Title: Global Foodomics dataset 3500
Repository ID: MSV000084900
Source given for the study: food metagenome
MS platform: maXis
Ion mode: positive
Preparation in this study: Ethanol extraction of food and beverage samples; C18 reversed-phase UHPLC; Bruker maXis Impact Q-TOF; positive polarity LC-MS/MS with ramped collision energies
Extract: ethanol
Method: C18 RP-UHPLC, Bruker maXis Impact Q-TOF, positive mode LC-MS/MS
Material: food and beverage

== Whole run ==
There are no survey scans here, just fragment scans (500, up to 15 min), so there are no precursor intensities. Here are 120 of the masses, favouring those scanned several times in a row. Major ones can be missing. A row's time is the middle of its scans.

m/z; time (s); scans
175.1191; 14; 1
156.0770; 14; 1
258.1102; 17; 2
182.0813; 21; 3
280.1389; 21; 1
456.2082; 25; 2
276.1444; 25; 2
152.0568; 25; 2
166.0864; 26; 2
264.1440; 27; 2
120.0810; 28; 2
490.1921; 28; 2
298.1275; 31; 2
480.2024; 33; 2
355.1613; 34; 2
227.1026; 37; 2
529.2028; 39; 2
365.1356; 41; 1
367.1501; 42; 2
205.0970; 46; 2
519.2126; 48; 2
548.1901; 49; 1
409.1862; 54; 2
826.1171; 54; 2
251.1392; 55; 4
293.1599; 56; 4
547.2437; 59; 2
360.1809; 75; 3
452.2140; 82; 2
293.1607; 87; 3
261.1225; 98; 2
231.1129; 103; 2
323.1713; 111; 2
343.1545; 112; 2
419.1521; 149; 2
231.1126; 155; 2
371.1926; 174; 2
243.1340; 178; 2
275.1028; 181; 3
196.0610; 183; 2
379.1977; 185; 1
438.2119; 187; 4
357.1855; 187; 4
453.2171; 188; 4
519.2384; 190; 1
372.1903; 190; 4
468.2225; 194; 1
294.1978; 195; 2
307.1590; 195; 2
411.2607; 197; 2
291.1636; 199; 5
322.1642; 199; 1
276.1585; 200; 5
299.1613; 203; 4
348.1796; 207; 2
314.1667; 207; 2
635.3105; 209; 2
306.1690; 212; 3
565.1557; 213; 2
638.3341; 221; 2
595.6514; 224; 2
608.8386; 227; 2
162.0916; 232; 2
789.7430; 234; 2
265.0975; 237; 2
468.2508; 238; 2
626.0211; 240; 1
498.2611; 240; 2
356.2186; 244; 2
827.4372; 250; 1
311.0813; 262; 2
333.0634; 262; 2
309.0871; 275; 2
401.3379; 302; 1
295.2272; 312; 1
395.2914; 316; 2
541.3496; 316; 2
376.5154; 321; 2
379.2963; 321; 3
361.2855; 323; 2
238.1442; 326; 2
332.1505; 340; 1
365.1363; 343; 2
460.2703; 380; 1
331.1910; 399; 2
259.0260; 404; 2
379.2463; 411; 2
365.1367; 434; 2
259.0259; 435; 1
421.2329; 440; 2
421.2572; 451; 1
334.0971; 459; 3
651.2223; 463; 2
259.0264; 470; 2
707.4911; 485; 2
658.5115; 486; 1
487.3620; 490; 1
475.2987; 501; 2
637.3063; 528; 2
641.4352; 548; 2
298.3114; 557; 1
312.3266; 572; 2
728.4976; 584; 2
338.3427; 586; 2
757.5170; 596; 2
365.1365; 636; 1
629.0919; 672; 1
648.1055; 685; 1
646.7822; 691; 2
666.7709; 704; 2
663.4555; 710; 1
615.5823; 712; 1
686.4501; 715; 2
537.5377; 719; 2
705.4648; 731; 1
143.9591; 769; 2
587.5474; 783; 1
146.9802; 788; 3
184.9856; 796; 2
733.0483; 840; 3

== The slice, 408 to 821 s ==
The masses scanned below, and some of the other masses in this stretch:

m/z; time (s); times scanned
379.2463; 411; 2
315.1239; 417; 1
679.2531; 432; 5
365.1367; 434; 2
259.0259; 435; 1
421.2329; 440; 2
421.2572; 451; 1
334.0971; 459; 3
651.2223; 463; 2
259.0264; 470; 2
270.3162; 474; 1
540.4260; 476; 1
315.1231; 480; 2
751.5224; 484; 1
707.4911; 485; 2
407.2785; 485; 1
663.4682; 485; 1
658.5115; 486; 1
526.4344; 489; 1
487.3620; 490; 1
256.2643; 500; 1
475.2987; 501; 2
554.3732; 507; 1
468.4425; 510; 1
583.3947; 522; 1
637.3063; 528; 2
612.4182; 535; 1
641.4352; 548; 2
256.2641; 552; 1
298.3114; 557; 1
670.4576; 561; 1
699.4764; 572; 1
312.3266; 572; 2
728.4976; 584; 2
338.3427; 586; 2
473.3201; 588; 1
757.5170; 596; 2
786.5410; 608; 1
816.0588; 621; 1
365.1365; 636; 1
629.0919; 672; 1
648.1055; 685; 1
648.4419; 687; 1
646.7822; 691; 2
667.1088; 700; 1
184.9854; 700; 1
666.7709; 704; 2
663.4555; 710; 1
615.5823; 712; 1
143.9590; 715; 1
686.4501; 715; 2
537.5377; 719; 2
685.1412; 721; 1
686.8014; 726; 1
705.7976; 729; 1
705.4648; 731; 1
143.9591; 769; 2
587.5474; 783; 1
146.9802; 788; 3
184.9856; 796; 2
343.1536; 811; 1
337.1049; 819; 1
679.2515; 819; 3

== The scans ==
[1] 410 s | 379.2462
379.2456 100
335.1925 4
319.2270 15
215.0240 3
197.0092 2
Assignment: C20H36NaO5+; most likely C20H36O5 as [M+Na]+. No structure assigned. This scan alone may not settle the call.
Peaks: 319.2270 = C20H31O3+; 379.2456 = C20H36NaO5+ (precursor)
Ranked candidates for C20H36O5 [M+Na]+: 13-acetyloxy-12-hydroxyoctadec-9-enoic acid, CCCCCC(OC(C)=O)C(O)CC=CCCCCCCCC(=O)O, p=6%; CCCCCCCCCCCCC(OC(C)=O)C1(O)C(O)C=CC1O, p=5%; something else, p=89%

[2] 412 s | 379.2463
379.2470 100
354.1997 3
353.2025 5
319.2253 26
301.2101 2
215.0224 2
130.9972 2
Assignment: C20H36NaO5+; most likely C20H36O5 as [M+Na]+. No structure assigned. This scan alone may not settle the call.
Peaks: 130.9972 = C4H3O5+; 319.2253 = C18H32NaO3+; 379.2470 = C20H36NaO5+ (precursor)
Ranked candidates for C20H36O5 [M+Na]+: 13-acetyloxy-12-hydroxyoctadec-9-enoic acid, CCCCCC(OC(C)=O)C(O)CC=CCCCCCCCC(=O)O, p=6%; CCCCCCCCCCCCC(OC(C)=O)C1(O)C(O)C=CC1O, p=4%; something else, p=90%

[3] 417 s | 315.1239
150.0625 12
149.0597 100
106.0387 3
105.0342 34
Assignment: Likely Diethylene glycol dibenzoate, O=C(OCCOCCOC(=O)c1ccccc1)c1ccccc1 or a close isomer (C18H18O5, [M+H]+).
Peaks: 105.0342 = C7H5O+; 149.0597 = C9H9O2+
Ranked candidates for C18H18O5 [M+H]+: Diethylene glycol dibenzoate, O=C(OCCOCCOC(=O)c1ccccc1)c1ccccc1, p=42%; something else, p=58%

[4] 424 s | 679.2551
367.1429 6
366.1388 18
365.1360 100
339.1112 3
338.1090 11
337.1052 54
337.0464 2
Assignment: Formula only (level 4): ion C21H48N2O20P+; adduct uncertain.
Peaks: 337.1052 = C13H22O8P+

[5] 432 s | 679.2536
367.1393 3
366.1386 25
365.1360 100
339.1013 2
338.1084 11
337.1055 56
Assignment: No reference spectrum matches. Formula candidates: C26H44N2NaO17+, score 0.09.

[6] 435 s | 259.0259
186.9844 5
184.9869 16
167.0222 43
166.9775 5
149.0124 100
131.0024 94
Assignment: Likely metal adduct ion.

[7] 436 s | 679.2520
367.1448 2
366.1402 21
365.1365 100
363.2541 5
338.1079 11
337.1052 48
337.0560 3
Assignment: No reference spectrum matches. Formula candidates: C33H44O13P+, score 0.36; C38H40NaO10+, score 0.19.

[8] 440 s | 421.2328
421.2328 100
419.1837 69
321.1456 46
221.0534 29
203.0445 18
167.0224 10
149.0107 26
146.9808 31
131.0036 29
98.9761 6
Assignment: Composition C18H39NaO7P+; not identified further. This scan alone may not settle the call.

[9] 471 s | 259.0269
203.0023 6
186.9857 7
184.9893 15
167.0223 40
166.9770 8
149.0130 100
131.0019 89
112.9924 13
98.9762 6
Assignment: Likely metal adduct ion.

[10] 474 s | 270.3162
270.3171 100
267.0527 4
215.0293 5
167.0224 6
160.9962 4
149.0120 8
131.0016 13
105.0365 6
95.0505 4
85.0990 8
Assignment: Best ion formula, uncertain: C18H40N+.

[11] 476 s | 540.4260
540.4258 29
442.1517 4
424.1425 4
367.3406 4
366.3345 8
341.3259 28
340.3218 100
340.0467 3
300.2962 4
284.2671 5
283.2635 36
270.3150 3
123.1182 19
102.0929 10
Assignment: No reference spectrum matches. Formula candidates: C31H58NO6+, score 0.32.

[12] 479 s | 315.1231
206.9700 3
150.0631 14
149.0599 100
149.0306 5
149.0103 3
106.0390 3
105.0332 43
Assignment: Likely Diethylene glycol dibenzoate, O=C(OCCOCCOC(=O)c1ccccc1)c1ccccc1 or a close isomer (C18H18O5, [M+H]+).
Peaks: 105.0332 = C7H5O+; 149.0599 = C9H9O2+
Ranked candidates for C18H18O5 [M+H]+: Diethylene glycol dibenzoate, O=C(OCCOCCOC(=O)c1ccccc1)c1ccccc1, p=42%; something else, p=58%

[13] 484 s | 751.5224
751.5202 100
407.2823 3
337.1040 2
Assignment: Best ion formula, uncertain: C37H76NaO13+. Another ion of the same compound would help confirm this.

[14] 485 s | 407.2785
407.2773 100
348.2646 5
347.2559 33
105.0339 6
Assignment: Best ion formula, uncertain: C24H39O5+.

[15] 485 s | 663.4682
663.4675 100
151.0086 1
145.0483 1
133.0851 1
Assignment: Best ion formula, uncertain: C33H68NaO11+. Another ion of the same compound would help confirm this.

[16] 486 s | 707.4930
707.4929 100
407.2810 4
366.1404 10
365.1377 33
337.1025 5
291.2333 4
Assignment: Best ion formula, uncertain: C35H72NaO12+. Another ion of the same compound would help confirm this.

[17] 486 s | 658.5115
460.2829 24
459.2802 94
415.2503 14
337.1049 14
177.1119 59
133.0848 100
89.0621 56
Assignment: Best ion formula, uncertain: C33H72NO11+. This scan alone may not settle the call.

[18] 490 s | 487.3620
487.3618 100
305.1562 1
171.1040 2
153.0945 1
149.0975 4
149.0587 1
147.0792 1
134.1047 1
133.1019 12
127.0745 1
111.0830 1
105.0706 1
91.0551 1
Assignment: C25H52NaO7+; most likely C25H52O7 as [M+Na]+. No structure assigned. Another ion of the same compound would help confirm this.
Peaks: 91.0551 = C7H7+; 105.0706 = C8H9+; 133.1019 = C10H13+; 305.1562 = C12H26NaO7+; 487.3618 = C25H52NaO7+ (precursor)

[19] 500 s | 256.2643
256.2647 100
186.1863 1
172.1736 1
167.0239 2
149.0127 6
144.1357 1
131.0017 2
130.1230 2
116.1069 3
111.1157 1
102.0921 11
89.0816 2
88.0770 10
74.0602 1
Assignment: C16H34NO+; most likely C16H33NO as [M+H]+. No structure assigned.

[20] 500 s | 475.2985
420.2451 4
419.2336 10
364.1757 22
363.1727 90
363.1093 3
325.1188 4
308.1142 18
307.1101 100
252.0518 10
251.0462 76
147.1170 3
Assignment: C28H44O4P+; most likely C28H43O4P as [M+H]+. No structure assigned. Class: Organic phosphoric acids and derivatives.
Peaks: 251.0462 = C12H12O4P+; 307.1101 = C16H20O4P+; 363.1727 = C20H28O4P+; 419.2336 = C24H36O4P+

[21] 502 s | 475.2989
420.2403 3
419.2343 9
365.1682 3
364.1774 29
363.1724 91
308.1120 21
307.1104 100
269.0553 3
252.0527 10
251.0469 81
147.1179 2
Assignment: C28H44O4P+; most likely C28H43O4P as [M+H]+. No structure assigned. Class: Organic phosphoric acids and derivatives.
Peaks: 251.0469 = C12H12O4P+; 307.1104 = C16H20O4P+; 363.1724 = C20H28O4P+; 419.2343 = C24H36O4P+

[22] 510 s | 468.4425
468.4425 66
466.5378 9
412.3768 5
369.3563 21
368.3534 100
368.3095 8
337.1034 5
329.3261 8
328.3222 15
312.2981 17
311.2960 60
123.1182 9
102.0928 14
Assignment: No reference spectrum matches. Formula candidates: C29H58NO3+, score 0.74. The first would be C29H57NO3 as [M+H]+. Under C29H58NO3+: assigned ions: 412.3768 C25H50NO3+, 368.3534 C23H46NO2+, 328.3222 C20H42NO2+, 311.2960 C20H39O2+.

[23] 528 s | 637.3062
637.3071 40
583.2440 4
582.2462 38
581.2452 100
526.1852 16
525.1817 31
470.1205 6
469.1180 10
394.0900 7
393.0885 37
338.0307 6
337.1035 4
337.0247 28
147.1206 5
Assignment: Best ion formula, uncertain: C33H51O8P2+.
Peaks: 393.0885 = C15H23O8P2+; 469.1180 = C21H27O8P2+; 525.1817 = C25H35O8P2+; 581.2452 = C29H43O8P2+; 637.3071 = C33H51O8P2+ (precursor)
Ranked candidates for C33H50O8P2 [M+H]+: CC(C)(C)c1ccc(OP2(=O)OCC3(CO2)COP(=O)(Oc2ccc(C(C)(C)C)cc2C(C)(C)C)OC3)c(C(C)(C)C)c1, p=47%; something else, p=53%

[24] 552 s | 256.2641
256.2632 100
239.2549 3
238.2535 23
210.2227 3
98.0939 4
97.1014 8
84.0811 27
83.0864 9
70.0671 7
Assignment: C16H34NO+; most likely C16H33NO as [M+H]+. No structure assigned.
Peaks: 83.0864 = C6H11+; 84.0811 = C5H10N+; 97.1014 = C7H13+; 210.2227 = C14H28N+; 238.2535 = C16H32N+; 256.2632 = C16H34NO+ (precursor)

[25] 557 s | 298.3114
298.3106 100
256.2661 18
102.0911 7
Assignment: Composition C19H40NO+; not identified further. This scan alone may not settle the call.

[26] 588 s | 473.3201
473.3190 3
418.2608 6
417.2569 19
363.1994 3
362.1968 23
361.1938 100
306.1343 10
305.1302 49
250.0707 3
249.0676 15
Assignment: C29H46O3P+; most likely C29H45O3P as [M+H]+. No structure assigned.
Peaks: 249.0676 = C13H14O3P+; 305.1302 = C17H22O3P+; 361.1938 = C21H30O3P+; 417.2569 = C25H38O3P+; 473.3190 = C29H46O3P+ (precursor)
Ranked candidates for C29H45O3P [M+H]+: CC(C)(C)c1ccc(OP(C)(=O)Oc2ccc(C(C)(C)C)cc2C(C)(C)C)c(C(C)(C)C)c1, p=25%; bis(2,4-ditert-butylphenyl) methyl phosphite, COP(Oc1ccc(C(C)(C)C)cc1C(C)(C)C)Oc1ccc(C(C)(C)C)cc1C(C)(C)C, p=14%; Cc1cc(C(C)(C)C)c(OP(O)Oc2ccc(C(C)(C)C)cc2C(C)(C)C)c(C(C)(C)C)c1, p=11%; something else, p=50%

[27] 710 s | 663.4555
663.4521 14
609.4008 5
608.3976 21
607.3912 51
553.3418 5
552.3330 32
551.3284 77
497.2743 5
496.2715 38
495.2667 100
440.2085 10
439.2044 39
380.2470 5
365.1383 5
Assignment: C42H63O4P, seen as [M+H]+. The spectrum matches Tris(2,4-di-tert-butylphenyl)phosphate, CC(C)(C)c1ccc(OP(=O)(Oc2ccc(C(C)(C)C)cc2C(C)(C)C)Oc2ccc(C(C)(C)C)cc2C(C)(C)C)c(C(C)(C)C)c1 (MSI level 2). Class: Organic acids and derivatives > Organic phosphoric acids and derivatives.
Peaks: 439.2044 = C26H32O4P+; 495.2667 = C30H40O4P+; 551.3284 = C34H48O4P+; 607.3912 = C38H56O4P+; 663.4521 = C42H64O4P+ (precursor)

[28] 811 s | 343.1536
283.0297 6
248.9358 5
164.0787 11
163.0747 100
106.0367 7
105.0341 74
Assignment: Likely Di(propylene glycol) dibenzoate, CC(COCC(C)OC(=O)c1ccccc1)OC(=O)c1ccccc1 or a close isomer (C20H22O5, [M+H]+). Class: Benzene and substituted derivatives.
Peaks: 105.0341 = C7H5O+; 163.0747 = C10H11O2+
Ranked candidates for C20H22O5 [M+H]+: Di(propylene glycol) dibenzoate, CC(COCC(C)OC(=O)c1ccccc1)OC(=O)c1ccccc1, p=31%; 2-(2-benzoyloxypropoxy)propyl benzoate, CC(COC(=O)c1ccccc1)OCC(C)OC(=O)c1ccccc1, p=11%; 3-(3-benzoyloxypropoxy)propyl benzoate, O=C(OCCCOCCCOC(=O)c1ccccc1)c1ccccc1, p=10%; 2-(1-benzoyloxypropan-2-yloxy)propyl benzoate, CC(COC(=O)c1ccccc1)OC(C)COC(=O)c1ccccc1, p=9%; something else, p=39%

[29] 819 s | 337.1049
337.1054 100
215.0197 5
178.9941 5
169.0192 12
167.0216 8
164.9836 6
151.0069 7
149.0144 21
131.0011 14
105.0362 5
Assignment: Composition C18H18NaO5+; not identified further. Another ion of the same compound would help confirm this.

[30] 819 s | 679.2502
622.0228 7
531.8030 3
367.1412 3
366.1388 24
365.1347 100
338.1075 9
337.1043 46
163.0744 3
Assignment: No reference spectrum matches. Formula candidates: C35H39N2O12+, score 0.09.

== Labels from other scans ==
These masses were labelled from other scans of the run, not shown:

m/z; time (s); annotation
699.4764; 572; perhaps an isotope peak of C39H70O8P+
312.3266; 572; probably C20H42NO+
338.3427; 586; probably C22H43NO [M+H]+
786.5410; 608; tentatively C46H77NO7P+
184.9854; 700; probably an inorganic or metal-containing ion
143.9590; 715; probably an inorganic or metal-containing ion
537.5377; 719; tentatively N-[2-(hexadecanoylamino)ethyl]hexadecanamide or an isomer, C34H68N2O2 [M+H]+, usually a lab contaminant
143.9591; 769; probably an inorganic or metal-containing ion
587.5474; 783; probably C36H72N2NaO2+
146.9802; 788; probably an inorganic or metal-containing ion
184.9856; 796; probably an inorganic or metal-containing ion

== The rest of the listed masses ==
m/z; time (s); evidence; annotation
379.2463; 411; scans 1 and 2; probably C20H36O5 [M+Na]+
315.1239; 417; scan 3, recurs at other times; likely Diethylene glycol dibenzoate or an isomer, C18H18O5 [M+H]+, usually a lab contaminant (perhaps background, or a peak's tail)
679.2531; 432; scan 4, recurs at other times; C21H48N2O20P+ (perhaps background, or a peak's tail)
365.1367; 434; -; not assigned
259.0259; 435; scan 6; probably a metal adduct ion
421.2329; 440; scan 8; probably C18H39NaO7P+
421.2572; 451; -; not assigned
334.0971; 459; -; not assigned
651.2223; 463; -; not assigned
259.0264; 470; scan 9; probably a metal adduct ion
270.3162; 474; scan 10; tentatively C18H40N+
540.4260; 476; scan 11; not assigned
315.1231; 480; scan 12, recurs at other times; likely Diethylene glycol dibenzoate or an isomer, C18H18O5 [M+H]+, usually a lab contaminant (perhaps background, or a peak's tail)
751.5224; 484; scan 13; tentatively C37H76NaO13+
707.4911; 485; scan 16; tentatively C35H72NaO12+
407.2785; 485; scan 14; tentatively C24H39O5+
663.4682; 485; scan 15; tentatively C33H68NaO11+
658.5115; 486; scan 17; tentatively C33H72NO11+
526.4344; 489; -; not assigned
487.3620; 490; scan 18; probably C25H52O7 [M+Na]+
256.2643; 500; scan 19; probably C16H33NO [M+H]+
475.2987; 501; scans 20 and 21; probably C28H43O4P [M+H]+
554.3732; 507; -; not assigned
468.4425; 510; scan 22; not assigned
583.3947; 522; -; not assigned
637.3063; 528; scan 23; tentatively C33H51O8P2+
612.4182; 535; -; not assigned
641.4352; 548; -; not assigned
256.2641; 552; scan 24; probably C16H33NO [M+H]+
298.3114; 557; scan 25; probably C19H40NO+
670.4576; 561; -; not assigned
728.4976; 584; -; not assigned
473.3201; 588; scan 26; probably C29H45O3P [M+H]+
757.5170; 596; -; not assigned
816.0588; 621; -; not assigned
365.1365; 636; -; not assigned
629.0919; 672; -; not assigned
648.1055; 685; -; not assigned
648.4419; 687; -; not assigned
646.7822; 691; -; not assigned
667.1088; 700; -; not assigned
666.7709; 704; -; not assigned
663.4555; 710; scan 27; putatively Tris(2,4-di-tert-butylphenyl)phosphate, C42H63O4P [M+H]+, usually a lab contaminant
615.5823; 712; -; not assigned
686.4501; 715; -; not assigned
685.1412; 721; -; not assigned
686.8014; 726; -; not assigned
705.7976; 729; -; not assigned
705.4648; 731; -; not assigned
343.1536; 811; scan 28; likely Di(propylene glycol) dibenzoate or an isomer, C20H22O5 [M+H]+, usually a lab contaminant
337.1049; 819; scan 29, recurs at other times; probably C18H18NaO5+ (perhaps background, or a peak's tail)
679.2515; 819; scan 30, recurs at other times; not assigned (perhaps background, or a peak's tail)